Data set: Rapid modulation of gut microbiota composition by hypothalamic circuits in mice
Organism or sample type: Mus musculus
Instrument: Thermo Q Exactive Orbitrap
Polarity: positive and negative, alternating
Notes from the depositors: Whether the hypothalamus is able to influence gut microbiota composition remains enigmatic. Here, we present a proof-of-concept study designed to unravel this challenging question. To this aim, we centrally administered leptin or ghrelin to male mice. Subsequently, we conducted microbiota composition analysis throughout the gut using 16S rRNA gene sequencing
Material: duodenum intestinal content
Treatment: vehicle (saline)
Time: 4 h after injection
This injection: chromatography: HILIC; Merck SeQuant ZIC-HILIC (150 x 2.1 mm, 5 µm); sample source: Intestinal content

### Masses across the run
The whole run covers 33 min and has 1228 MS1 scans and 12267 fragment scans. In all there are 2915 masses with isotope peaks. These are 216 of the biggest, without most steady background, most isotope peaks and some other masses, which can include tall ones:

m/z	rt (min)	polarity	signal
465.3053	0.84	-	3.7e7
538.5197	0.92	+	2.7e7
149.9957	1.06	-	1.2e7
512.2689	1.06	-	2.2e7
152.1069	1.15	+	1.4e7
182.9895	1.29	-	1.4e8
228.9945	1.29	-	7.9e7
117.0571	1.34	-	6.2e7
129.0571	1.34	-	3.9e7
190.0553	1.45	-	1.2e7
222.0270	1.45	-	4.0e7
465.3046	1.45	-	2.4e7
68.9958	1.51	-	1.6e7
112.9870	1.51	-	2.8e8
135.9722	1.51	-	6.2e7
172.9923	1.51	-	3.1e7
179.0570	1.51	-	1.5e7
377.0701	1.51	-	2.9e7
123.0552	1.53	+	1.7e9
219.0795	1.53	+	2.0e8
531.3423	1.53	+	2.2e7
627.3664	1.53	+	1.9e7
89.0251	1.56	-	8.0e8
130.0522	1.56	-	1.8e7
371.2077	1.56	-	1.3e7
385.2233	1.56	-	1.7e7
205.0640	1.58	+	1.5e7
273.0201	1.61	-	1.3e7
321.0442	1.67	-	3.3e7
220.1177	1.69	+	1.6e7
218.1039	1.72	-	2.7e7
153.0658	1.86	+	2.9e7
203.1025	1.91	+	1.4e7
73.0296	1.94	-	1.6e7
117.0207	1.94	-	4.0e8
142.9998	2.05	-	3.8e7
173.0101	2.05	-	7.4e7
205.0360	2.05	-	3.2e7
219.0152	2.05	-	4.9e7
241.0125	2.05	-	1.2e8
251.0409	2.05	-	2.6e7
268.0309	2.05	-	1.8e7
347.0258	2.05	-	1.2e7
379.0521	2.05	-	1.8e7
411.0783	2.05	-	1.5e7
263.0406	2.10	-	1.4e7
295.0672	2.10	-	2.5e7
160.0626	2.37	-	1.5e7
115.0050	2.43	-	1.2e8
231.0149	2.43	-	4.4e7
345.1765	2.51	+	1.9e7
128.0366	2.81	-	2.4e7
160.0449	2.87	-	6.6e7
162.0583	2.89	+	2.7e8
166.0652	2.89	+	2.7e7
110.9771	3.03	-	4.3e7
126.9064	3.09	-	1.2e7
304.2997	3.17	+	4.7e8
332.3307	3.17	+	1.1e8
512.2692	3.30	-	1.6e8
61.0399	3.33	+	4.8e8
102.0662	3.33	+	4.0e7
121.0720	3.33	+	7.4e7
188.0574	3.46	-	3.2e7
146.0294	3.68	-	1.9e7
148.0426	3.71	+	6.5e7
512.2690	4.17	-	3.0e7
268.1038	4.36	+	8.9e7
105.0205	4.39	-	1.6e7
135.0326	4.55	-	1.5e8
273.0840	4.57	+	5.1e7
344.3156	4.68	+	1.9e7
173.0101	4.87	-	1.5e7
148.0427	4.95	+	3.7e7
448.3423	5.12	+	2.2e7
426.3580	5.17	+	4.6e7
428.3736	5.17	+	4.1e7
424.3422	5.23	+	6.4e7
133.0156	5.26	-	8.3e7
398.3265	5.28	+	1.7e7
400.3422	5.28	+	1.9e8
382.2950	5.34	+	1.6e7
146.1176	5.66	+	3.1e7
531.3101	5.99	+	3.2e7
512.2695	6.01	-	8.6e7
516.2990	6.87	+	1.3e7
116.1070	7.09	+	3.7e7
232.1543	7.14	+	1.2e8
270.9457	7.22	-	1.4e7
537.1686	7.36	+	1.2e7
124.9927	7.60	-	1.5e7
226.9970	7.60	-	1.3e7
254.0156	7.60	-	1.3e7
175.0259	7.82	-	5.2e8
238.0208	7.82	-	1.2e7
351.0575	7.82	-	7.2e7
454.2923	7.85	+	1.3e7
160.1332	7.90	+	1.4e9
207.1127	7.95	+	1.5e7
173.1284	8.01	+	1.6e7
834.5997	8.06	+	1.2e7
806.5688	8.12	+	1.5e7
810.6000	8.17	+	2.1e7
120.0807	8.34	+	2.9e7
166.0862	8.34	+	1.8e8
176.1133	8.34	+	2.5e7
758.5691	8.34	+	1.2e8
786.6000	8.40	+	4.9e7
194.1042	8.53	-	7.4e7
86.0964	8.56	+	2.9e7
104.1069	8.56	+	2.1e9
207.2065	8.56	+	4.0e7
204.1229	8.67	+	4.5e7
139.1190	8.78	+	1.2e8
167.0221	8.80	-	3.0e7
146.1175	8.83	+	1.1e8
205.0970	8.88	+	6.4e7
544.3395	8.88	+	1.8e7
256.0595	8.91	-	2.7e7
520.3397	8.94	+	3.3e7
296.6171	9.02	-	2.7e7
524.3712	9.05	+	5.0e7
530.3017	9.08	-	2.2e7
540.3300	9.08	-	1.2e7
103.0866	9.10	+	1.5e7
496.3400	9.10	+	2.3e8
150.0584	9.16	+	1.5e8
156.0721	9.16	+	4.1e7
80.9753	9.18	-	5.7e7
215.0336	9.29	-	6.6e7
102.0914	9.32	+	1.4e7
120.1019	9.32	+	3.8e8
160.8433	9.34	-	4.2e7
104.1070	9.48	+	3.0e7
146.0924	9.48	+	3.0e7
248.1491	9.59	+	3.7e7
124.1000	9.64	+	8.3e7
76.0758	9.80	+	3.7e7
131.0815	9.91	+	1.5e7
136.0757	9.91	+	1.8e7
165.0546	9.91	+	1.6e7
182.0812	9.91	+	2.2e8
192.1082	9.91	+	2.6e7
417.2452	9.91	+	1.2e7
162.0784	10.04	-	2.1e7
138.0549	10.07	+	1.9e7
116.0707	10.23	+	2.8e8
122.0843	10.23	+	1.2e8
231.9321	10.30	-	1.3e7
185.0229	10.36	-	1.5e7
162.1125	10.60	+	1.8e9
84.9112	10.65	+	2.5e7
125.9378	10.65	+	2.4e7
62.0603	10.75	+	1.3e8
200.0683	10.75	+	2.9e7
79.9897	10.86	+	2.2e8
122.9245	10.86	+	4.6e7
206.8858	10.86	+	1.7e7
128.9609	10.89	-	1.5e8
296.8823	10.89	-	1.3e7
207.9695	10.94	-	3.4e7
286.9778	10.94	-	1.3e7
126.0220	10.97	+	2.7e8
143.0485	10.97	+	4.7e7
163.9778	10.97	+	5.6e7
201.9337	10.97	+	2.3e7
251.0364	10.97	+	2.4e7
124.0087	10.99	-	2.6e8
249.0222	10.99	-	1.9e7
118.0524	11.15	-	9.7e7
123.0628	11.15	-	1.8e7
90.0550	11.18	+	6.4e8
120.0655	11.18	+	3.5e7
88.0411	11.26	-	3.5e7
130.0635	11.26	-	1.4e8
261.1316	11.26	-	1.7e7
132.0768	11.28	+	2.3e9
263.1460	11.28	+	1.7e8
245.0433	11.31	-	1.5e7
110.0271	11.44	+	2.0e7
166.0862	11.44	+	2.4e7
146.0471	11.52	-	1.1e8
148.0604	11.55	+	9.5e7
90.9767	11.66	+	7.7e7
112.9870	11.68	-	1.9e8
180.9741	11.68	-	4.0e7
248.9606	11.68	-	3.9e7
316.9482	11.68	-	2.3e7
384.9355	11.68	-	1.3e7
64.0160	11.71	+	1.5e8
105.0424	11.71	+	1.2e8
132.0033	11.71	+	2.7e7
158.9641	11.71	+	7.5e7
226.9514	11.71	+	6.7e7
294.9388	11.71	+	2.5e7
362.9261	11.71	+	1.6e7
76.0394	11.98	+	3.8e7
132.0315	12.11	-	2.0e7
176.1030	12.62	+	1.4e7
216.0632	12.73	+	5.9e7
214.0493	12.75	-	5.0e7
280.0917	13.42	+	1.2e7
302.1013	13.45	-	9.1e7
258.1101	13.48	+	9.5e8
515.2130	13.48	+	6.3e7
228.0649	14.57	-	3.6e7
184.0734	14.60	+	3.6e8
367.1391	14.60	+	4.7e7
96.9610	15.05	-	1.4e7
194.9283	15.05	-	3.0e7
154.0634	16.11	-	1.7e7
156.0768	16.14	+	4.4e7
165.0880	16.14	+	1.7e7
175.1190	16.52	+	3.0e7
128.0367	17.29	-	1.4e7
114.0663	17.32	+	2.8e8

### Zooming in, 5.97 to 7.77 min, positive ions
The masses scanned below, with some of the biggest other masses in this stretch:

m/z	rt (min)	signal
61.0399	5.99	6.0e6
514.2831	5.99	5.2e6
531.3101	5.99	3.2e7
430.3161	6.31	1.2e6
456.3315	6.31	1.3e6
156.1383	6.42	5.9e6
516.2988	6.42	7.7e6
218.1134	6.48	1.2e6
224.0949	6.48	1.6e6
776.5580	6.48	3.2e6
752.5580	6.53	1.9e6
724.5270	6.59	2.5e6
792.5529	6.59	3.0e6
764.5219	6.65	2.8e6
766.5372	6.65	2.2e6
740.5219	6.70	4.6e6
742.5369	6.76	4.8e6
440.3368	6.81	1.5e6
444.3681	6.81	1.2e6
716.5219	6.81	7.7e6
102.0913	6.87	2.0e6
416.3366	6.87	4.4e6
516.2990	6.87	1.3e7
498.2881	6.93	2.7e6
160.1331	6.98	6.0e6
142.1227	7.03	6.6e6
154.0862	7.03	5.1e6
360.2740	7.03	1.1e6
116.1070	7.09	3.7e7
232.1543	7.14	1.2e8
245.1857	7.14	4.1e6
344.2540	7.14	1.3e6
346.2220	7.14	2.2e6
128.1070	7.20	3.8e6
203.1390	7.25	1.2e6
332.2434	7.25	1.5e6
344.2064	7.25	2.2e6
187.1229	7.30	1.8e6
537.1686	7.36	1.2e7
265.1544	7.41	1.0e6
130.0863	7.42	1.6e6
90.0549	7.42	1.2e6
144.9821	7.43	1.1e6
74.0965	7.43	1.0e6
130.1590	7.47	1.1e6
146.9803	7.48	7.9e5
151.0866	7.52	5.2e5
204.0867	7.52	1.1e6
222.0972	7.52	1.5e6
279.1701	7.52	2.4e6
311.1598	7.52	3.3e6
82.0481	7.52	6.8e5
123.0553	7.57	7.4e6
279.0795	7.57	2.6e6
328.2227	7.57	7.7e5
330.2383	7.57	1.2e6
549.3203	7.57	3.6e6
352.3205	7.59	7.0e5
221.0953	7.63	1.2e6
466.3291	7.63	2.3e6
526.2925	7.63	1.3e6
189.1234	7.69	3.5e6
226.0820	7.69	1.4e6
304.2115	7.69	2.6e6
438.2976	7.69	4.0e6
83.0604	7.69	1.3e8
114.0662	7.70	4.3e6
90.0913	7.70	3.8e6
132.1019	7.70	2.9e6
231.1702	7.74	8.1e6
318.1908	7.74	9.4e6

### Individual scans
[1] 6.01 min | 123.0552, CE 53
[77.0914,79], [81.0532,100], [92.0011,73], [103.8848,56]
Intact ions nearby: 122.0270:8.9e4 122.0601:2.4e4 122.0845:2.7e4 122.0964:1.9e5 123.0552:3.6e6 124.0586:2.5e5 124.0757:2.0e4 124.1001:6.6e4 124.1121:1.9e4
Ion formula C6H7N2O+; adduct and structure open. A better scan would help confirm this. Some main peaks are unassigned, so the spectrum may be mixed.

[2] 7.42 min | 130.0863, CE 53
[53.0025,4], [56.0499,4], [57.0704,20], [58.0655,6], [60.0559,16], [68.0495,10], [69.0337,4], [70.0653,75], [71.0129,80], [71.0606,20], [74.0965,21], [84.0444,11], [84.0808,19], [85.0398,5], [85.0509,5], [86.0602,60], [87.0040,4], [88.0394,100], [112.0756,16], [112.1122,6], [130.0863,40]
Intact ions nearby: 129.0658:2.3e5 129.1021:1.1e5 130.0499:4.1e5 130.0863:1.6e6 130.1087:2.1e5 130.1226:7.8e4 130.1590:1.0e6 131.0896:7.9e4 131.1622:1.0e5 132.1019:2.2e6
Losses from the precursor: C3H6 to 88.0394, C3H9N to 71.0129, C2H4O2 to 70.0653. Ion C6H12NO2+, likely [M+H]+ of C6H11NO2; structure open. The spectrum may be mixed.
Structure candidates for C6H11NO2 [M+H]+, most likely first:
2-imino-4-methylpentanoic acid, CC(C)CC(=N)C(=O)O (4%)
3-oxo-N-propan-2-ylpropanamide, CC(C)NC(=O)CC=O (4%)
3-(propylamino)prop-2-enoic acid, CCCNC=CC(=O)O (4%)
something else (88%)

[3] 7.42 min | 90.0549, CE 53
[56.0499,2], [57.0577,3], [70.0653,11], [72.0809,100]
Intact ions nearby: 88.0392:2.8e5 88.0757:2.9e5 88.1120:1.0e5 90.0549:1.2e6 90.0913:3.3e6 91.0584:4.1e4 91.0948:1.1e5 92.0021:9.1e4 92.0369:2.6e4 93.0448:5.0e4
Ion formula C3H8NO2+; adduct and structure open. Some main peaks are unassigned, so the spectrum may be mixed. The spectrum may be mixed.

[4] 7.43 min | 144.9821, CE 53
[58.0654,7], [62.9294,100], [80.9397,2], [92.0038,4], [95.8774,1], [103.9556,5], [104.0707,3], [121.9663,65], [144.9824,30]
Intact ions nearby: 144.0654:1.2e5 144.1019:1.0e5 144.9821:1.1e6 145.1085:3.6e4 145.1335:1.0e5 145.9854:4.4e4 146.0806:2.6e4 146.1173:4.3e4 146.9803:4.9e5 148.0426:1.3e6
Likely inorganic or metal-containing ion.

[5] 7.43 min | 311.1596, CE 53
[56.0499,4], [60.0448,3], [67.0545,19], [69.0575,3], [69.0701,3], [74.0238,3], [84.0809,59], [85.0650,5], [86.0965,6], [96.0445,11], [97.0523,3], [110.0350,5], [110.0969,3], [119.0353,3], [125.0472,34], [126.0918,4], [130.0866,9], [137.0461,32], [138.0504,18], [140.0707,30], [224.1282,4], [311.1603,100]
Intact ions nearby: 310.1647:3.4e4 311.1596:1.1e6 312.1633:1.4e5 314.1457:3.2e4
Ion C15H23N2O5+, likely [M+H]+ of C15H22N2O5; structure open. Class: Carboxylic acids and derivatives. A better scan would help confirm this.

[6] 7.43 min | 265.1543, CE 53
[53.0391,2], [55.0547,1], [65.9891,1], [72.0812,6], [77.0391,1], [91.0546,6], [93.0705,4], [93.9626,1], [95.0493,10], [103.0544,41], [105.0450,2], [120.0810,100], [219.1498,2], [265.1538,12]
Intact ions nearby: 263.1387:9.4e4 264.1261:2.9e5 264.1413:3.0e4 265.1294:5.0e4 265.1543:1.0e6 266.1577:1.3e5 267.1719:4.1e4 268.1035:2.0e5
[M+H]+ of C14H20N2O3; probably Phenylalanylvaline, CC(C)C(NC(=O)C(N)Cc1ccccc1)C(=O)O or a near isomer. Class: Carboxylic acids and derivatives.

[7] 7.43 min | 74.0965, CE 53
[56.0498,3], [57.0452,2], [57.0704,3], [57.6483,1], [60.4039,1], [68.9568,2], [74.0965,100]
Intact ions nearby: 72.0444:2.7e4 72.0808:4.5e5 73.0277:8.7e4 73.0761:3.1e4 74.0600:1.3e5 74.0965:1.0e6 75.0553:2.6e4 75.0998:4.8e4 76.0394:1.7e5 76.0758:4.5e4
Losses from the precursor: NH3 to 57.0704. Ion formula C4H12N+; adduct and structure open.

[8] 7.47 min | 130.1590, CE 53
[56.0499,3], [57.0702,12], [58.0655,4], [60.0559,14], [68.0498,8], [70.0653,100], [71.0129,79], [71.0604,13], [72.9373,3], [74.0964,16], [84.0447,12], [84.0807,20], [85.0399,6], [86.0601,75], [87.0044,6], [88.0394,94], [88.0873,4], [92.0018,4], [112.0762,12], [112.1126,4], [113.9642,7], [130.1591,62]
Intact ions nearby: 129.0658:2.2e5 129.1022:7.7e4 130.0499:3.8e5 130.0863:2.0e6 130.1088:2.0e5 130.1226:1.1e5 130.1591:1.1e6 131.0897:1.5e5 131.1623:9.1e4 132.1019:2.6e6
Ion formula C8H20N+; adduct and structure open. Some main peaks are unassigned, so the spectrum may be mixed. The spectrum may be mixed.

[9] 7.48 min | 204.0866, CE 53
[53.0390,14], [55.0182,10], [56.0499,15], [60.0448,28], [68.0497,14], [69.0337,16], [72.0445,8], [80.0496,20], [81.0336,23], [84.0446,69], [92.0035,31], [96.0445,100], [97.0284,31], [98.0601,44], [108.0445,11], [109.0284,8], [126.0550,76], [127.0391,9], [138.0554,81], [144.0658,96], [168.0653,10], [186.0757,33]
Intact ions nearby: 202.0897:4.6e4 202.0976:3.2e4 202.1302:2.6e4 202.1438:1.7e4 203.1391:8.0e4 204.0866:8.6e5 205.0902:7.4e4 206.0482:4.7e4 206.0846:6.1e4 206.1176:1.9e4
Ion formula C8H14NO5+; adduct and structure open. Class: Organooxygen compounds.

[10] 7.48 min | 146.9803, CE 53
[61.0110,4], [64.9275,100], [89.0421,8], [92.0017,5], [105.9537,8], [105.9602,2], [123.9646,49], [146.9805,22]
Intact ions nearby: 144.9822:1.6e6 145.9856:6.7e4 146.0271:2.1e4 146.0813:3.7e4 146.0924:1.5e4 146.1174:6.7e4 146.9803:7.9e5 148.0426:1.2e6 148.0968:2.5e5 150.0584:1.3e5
Likely inorganic or metal-containing ion.

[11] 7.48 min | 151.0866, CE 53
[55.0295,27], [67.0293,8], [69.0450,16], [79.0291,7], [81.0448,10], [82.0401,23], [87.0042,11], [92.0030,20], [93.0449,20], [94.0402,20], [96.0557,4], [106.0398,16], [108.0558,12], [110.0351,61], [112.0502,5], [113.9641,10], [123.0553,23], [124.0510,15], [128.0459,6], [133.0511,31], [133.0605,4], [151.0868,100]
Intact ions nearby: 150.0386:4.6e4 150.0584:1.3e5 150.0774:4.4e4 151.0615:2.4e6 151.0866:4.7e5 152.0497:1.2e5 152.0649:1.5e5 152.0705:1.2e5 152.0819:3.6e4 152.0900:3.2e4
Losses from the precursor: C2H4 to 123.0553. Ion formula probably C8H11N2O+. The spectrum may be mixed.

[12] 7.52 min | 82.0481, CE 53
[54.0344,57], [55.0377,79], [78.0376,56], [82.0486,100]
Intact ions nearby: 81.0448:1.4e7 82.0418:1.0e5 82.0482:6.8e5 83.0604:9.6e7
Losses from the precursor: HCN to 55.0377. Ion formula C4H5N2+; adduct and structure open. What was isolated is the M+1 isotope of that ion.

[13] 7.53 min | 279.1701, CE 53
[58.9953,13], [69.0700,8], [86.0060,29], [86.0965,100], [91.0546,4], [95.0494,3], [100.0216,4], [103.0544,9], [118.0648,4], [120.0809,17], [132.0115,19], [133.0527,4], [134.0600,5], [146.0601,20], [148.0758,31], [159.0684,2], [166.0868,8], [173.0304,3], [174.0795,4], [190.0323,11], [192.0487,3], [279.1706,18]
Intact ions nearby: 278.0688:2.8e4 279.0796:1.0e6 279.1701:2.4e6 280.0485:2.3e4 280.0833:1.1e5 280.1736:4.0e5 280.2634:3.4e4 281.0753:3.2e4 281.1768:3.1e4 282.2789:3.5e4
Tentatively H-Leu-Phe-OH, CC(C)CC(N)C(=O)NC(Cc1ccccc1)C(=O)O or a related isomer (C15H22N2O3, [M+H]+). Class: Carboxylic acids and derivatives. A better scan would help confirm this.
Structure candidates for C15H22N2O3 [M+H]+, most likely first:
H-Leu-Phe-OH, CC(C)CC(N)C(=O)NC(Cc1ccccc1)C(=O)O (47%)
H-Ile-Phe, CCC(C)C(N)C(=O)NC(Cc1ccccc1)C(=O)O (6%)
something else (47%)

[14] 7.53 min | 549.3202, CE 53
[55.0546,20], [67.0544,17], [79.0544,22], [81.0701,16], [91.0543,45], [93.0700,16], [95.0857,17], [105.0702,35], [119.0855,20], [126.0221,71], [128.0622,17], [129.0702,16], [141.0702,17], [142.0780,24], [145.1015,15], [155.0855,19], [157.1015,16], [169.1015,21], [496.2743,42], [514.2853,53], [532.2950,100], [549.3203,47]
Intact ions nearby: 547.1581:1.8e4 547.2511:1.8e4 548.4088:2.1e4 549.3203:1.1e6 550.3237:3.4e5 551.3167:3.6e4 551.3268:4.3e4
Losses from the precursor: NH3 to 532.2950. Ion formula probably C26H49N2O8S+. The call may need more than this one scan.

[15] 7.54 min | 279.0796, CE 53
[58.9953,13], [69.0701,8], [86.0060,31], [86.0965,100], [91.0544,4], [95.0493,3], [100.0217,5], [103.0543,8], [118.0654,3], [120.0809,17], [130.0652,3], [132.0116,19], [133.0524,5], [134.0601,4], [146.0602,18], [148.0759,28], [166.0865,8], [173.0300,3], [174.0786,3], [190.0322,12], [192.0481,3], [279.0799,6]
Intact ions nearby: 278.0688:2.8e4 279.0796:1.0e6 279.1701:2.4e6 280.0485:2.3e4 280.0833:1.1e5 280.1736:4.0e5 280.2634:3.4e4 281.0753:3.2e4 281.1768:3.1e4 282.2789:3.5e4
Ion formula C13H15N2O3S+; adduct and structure open. Class: Carboxylic acids and derivatives. The spectrum may be mixed.

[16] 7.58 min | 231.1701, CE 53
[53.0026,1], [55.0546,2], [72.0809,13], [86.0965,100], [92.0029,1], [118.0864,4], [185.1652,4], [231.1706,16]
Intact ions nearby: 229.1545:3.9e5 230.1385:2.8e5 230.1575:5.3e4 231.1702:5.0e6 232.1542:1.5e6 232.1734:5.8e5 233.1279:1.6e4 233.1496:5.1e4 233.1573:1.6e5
Tentatively H-Ile-Val-OH, CCC(C)C(N)C(=O)NC(C(=O)O)C(C)C or a related isomer (C11H22N2O3, [M+H]+). Class: Carboxylic acids and derivatives.

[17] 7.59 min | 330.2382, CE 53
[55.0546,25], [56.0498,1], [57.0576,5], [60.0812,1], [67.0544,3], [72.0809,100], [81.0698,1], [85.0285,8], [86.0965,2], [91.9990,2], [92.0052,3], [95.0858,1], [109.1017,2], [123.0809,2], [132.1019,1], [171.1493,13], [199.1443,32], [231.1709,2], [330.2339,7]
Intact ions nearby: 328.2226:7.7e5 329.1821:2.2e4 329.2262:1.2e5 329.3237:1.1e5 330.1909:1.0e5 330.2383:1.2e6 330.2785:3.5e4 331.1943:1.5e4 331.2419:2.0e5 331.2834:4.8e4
Tentatively Val-Val-Ile, CCC(C)C(NC(=O)C(NC(=O)C(N)C(C)C)C(C)C)C(=O)O or a related isomer (C16H31N3O4, [M+H]+).
Structure candidates for C16H31N3O4 [M+H]+, most likely first:
Val-Val-Ile, CCC(C)C(NC(=O)C(NC(=O)C(N)C(C)C)C(C)C)C(=O)O (21%)
Val-Ile-Val, CCC(C)C(NC(=O)C(N)C(C)C)C(=O)NC(C(=O)O)C(C)C (13%)
something else (66%)

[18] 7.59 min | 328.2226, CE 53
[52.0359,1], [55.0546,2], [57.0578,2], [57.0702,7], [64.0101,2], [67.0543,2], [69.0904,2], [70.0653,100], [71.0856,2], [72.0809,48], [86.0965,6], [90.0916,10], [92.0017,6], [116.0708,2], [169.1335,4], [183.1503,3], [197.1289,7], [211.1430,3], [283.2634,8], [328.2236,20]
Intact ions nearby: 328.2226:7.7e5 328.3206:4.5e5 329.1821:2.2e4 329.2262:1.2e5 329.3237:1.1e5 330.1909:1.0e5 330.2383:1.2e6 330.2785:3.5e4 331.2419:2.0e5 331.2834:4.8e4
Ion C16H30N3O4+, likely [M+H]+ of C16H29N3O4; structure open. A better scan would help confirm this.

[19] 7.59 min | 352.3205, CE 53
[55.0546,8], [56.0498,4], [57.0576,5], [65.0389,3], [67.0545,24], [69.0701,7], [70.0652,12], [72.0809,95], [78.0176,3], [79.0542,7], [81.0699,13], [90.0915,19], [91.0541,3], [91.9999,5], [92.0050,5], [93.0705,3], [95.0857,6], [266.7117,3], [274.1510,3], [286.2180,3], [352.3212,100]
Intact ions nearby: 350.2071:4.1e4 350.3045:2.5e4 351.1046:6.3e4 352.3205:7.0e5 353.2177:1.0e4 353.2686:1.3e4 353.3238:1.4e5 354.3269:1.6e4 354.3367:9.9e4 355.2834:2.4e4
Tentatively 2-(dimethylamino)ethyl (9Z,12Z)-octadeca-9,12-dienoate, CCCCCC=CCC=CCCCCCCCC(=O)OCCN(C)C or a related isomer (C22H41NO2, [M+H]+). Class: Fatty Acyls.

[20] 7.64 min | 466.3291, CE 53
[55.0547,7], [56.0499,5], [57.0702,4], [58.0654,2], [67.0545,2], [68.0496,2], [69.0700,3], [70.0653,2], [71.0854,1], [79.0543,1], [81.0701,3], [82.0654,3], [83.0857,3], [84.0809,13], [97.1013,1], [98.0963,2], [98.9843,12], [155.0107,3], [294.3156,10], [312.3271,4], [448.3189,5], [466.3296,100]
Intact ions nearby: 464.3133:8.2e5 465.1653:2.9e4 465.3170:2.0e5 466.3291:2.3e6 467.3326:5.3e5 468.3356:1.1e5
Losses from the precursor: H2O to 448.3189. Probably LPE O-18:1, C23H48NO6P, as [M+H]+.

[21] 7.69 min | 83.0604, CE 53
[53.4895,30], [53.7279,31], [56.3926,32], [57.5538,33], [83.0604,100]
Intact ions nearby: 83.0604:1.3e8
Ion formula C4H7N2+; adduct and structure open. A better scan would help confirm this. Some main peaks are unassigned, so the spectrum may be mixed.

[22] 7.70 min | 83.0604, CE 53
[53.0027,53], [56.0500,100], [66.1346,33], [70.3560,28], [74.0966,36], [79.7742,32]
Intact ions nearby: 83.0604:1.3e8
Losses from the precursor: HCN to 56.0500. Ion C4H7N2+, likely [M+H]+ of C4H6N2; structure open. Some main peaks are unassigned, so the spectrum may be mixed.

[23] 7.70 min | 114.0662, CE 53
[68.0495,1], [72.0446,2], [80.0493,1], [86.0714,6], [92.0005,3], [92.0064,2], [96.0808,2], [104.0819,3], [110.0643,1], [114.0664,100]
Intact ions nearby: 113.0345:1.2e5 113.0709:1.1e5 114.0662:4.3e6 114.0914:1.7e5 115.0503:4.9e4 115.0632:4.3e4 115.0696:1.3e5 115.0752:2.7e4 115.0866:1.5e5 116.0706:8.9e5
Losses from the precursor: CO to 86.0714. Ion formula C4H8N3O+; adduct and structure open. A better scan would help confirm this.

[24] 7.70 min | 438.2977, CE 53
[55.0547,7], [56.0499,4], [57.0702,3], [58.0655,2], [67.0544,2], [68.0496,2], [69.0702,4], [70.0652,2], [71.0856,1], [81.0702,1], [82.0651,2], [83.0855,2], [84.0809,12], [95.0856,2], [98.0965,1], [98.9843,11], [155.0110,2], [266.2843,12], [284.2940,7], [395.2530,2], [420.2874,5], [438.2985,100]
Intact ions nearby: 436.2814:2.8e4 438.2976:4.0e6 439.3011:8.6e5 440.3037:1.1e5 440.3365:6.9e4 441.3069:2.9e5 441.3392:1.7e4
Losses from the precursor: H2O to 420.2874. Tentatively the lipid LPE O-16:1 (C21H44NO6P, [M+H]+).

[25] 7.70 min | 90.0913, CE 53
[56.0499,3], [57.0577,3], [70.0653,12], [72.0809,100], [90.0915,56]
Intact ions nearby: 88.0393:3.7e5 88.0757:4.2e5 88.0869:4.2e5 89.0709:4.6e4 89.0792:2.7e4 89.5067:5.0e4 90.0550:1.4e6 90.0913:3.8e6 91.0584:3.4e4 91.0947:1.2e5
Losses from the precursor: H2O to 72.0809. Likely Dimethylethanolamine, CN(C)CCO (C4H11NO, [M+H]+). Class: Organonitrogen compounds.
Structure candidates for C4H11NO [M+H]+, most likely first:
Dimethylethanolamine, CN(C)CCO (77%)
something else (23%)

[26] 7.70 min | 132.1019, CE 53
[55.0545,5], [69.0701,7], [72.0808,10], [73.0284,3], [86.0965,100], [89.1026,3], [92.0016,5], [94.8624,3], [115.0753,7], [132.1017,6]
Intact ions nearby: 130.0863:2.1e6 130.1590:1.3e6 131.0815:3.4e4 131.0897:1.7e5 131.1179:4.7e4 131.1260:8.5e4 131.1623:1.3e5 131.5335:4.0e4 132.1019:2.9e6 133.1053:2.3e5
Losses from the precursor: CH2O2 to 86.0965, C2H4O2 to 72.0808. Tentatively Leucine, CC(C)CC(N)C(=O)O or a related isomer (C6H13NO2, [M+H]+). Class: Carboxylic acids and derivatives.
Structure candidates for C6H13NO2 [M+H]+, most likely first:
Leucine, CC(C)CC(N)C(=O)O (28%)
Isoleucine, CCC(C)C(N)C(=O)O (9%)
something else (63%)

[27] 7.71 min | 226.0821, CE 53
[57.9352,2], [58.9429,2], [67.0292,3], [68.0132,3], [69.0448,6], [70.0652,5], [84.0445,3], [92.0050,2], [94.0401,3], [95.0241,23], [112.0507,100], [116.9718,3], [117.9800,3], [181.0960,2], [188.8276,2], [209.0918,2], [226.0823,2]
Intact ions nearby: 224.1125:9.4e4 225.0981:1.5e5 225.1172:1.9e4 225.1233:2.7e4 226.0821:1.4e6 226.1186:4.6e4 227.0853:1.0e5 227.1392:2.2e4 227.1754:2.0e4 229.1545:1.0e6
Ion formula C9H12N3O4+; adduct and structure open. Class: Diazines.

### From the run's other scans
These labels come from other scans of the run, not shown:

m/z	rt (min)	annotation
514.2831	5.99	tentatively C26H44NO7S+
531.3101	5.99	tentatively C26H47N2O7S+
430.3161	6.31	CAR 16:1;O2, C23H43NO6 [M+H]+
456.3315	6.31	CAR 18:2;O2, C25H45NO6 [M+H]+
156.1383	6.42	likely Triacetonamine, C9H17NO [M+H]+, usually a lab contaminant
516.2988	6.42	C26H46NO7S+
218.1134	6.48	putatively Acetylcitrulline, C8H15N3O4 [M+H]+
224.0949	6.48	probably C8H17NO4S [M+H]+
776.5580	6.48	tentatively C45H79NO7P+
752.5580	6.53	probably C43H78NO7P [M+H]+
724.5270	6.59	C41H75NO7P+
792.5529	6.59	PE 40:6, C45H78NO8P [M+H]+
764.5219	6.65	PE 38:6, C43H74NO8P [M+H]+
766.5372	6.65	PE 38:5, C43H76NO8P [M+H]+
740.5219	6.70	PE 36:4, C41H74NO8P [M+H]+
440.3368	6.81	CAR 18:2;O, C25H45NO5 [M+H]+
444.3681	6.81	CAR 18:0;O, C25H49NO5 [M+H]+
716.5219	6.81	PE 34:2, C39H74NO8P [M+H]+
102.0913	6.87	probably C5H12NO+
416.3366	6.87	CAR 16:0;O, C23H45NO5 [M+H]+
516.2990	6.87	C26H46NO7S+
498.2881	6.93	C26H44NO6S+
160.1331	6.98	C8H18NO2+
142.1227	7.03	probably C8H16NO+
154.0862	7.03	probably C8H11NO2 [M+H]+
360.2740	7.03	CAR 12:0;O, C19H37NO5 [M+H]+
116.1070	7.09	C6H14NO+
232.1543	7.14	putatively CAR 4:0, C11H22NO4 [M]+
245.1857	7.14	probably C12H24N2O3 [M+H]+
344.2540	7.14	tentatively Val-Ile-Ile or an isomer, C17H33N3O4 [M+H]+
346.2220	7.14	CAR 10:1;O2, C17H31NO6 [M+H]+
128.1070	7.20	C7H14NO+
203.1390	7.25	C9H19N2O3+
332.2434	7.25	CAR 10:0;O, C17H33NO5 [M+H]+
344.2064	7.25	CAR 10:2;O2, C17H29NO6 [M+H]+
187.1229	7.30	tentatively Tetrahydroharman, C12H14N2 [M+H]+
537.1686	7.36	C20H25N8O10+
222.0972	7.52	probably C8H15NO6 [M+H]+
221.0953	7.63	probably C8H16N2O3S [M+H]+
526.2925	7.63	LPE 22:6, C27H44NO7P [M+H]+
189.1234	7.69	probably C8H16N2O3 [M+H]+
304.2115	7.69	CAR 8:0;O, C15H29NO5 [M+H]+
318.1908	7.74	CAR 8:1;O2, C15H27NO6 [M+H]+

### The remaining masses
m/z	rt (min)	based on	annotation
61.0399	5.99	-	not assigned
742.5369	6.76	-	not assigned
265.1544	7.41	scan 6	likely Phenylalanylvaline or an isomer, C14H20N2O3 [M+H]+
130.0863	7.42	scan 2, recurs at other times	probably C6H11NO2 [M+H]+ (the spectrum may be mixed) (perhaps background, or a peak's tail)
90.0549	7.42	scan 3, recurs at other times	probably C3H8NO2+ (the spectrum may be mixed) (perhaps background, or a peak's tail)
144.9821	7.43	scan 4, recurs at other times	probably an inorganic or metal-containing ion (perhaps background, or a peak's tail)
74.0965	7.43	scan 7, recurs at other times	probably C4H12N+ (perhaps background, or a peak's tail)
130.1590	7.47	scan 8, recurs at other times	probably C8H20N+ (the spectrum may be mixed) (perhaps background, or a peak's tail)
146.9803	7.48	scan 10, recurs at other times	probably an inorganic or metal-containing ion (perhaps background, or a peak's tail)
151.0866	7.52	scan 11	tentatively C8H11N2O+ (the spectrum may be mixed)
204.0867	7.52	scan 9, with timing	probably [M+H-H2O]+ of the molecule that gives 222.0972 (C8H15NO6)
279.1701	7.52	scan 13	tentatively H-Leu-Phe-OH or an isomer, C15H22N2O3 [M+H]+
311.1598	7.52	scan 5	probably C15H22N2O5 [M+H]+
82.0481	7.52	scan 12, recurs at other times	perhaps an isotope peak of C4H5N2+ (perhaps background, or a peak's tail)
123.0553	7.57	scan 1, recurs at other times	probably C6H7N2O+ (the spectrum may be mixed) (perhaps background, or a peak's tail)
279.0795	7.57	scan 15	C13H15N2O3S+ (the spectrum may be mixed)
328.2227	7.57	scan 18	probably C16H29N3O4 [M+H]+
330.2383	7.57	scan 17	tentatively Val-Val-Ile or an isomer, C16H31N3O4 [M+H]+
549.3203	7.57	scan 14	tentatively C26H49N2O8S+
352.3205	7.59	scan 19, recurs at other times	tentatively 2-(dimethylamino)ethyl (9Z,12Z)-octadeca-9,12-dienoate or an isomer, C22H41NO2 [M+H]+ (perhaps background, or a peak's tail)
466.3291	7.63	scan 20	likely LPE O-18:1, C23H48NO6P [M+H]+
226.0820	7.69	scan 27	C9H12N3O4+
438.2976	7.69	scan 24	tentatively LPE O-16:1, C21H44NO6P [M+H]+
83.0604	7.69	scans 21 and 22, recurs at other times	probably C4H6N2 [M+H]+ (the spectrum may be mixed) (perhaps background, or a peak's tail)
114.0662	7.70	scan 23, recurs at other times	probably C4H8N3O+ (perhaps background, or a peak's tail)
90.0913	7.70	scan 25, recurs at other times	likely Dimethylethanolamine, C4H11NO [M+H]+ (perhaps background, or a peak's tail)
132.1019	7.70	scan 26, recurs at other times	tentatively Leucine or an isomer, C6H13NO2 [M+H]+ (perhaps background, or a peak's tail)
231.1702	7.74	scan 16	tentatively H-Ile-Val-OH or an isomer, C11H22N2O3 [M+H]+

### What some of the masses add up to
- At 7.52 min, 2 masses probably come from one molecule, C8H15NO6: 222.0972 [M+H]+ and 204.0867 [M+H-H2O]+.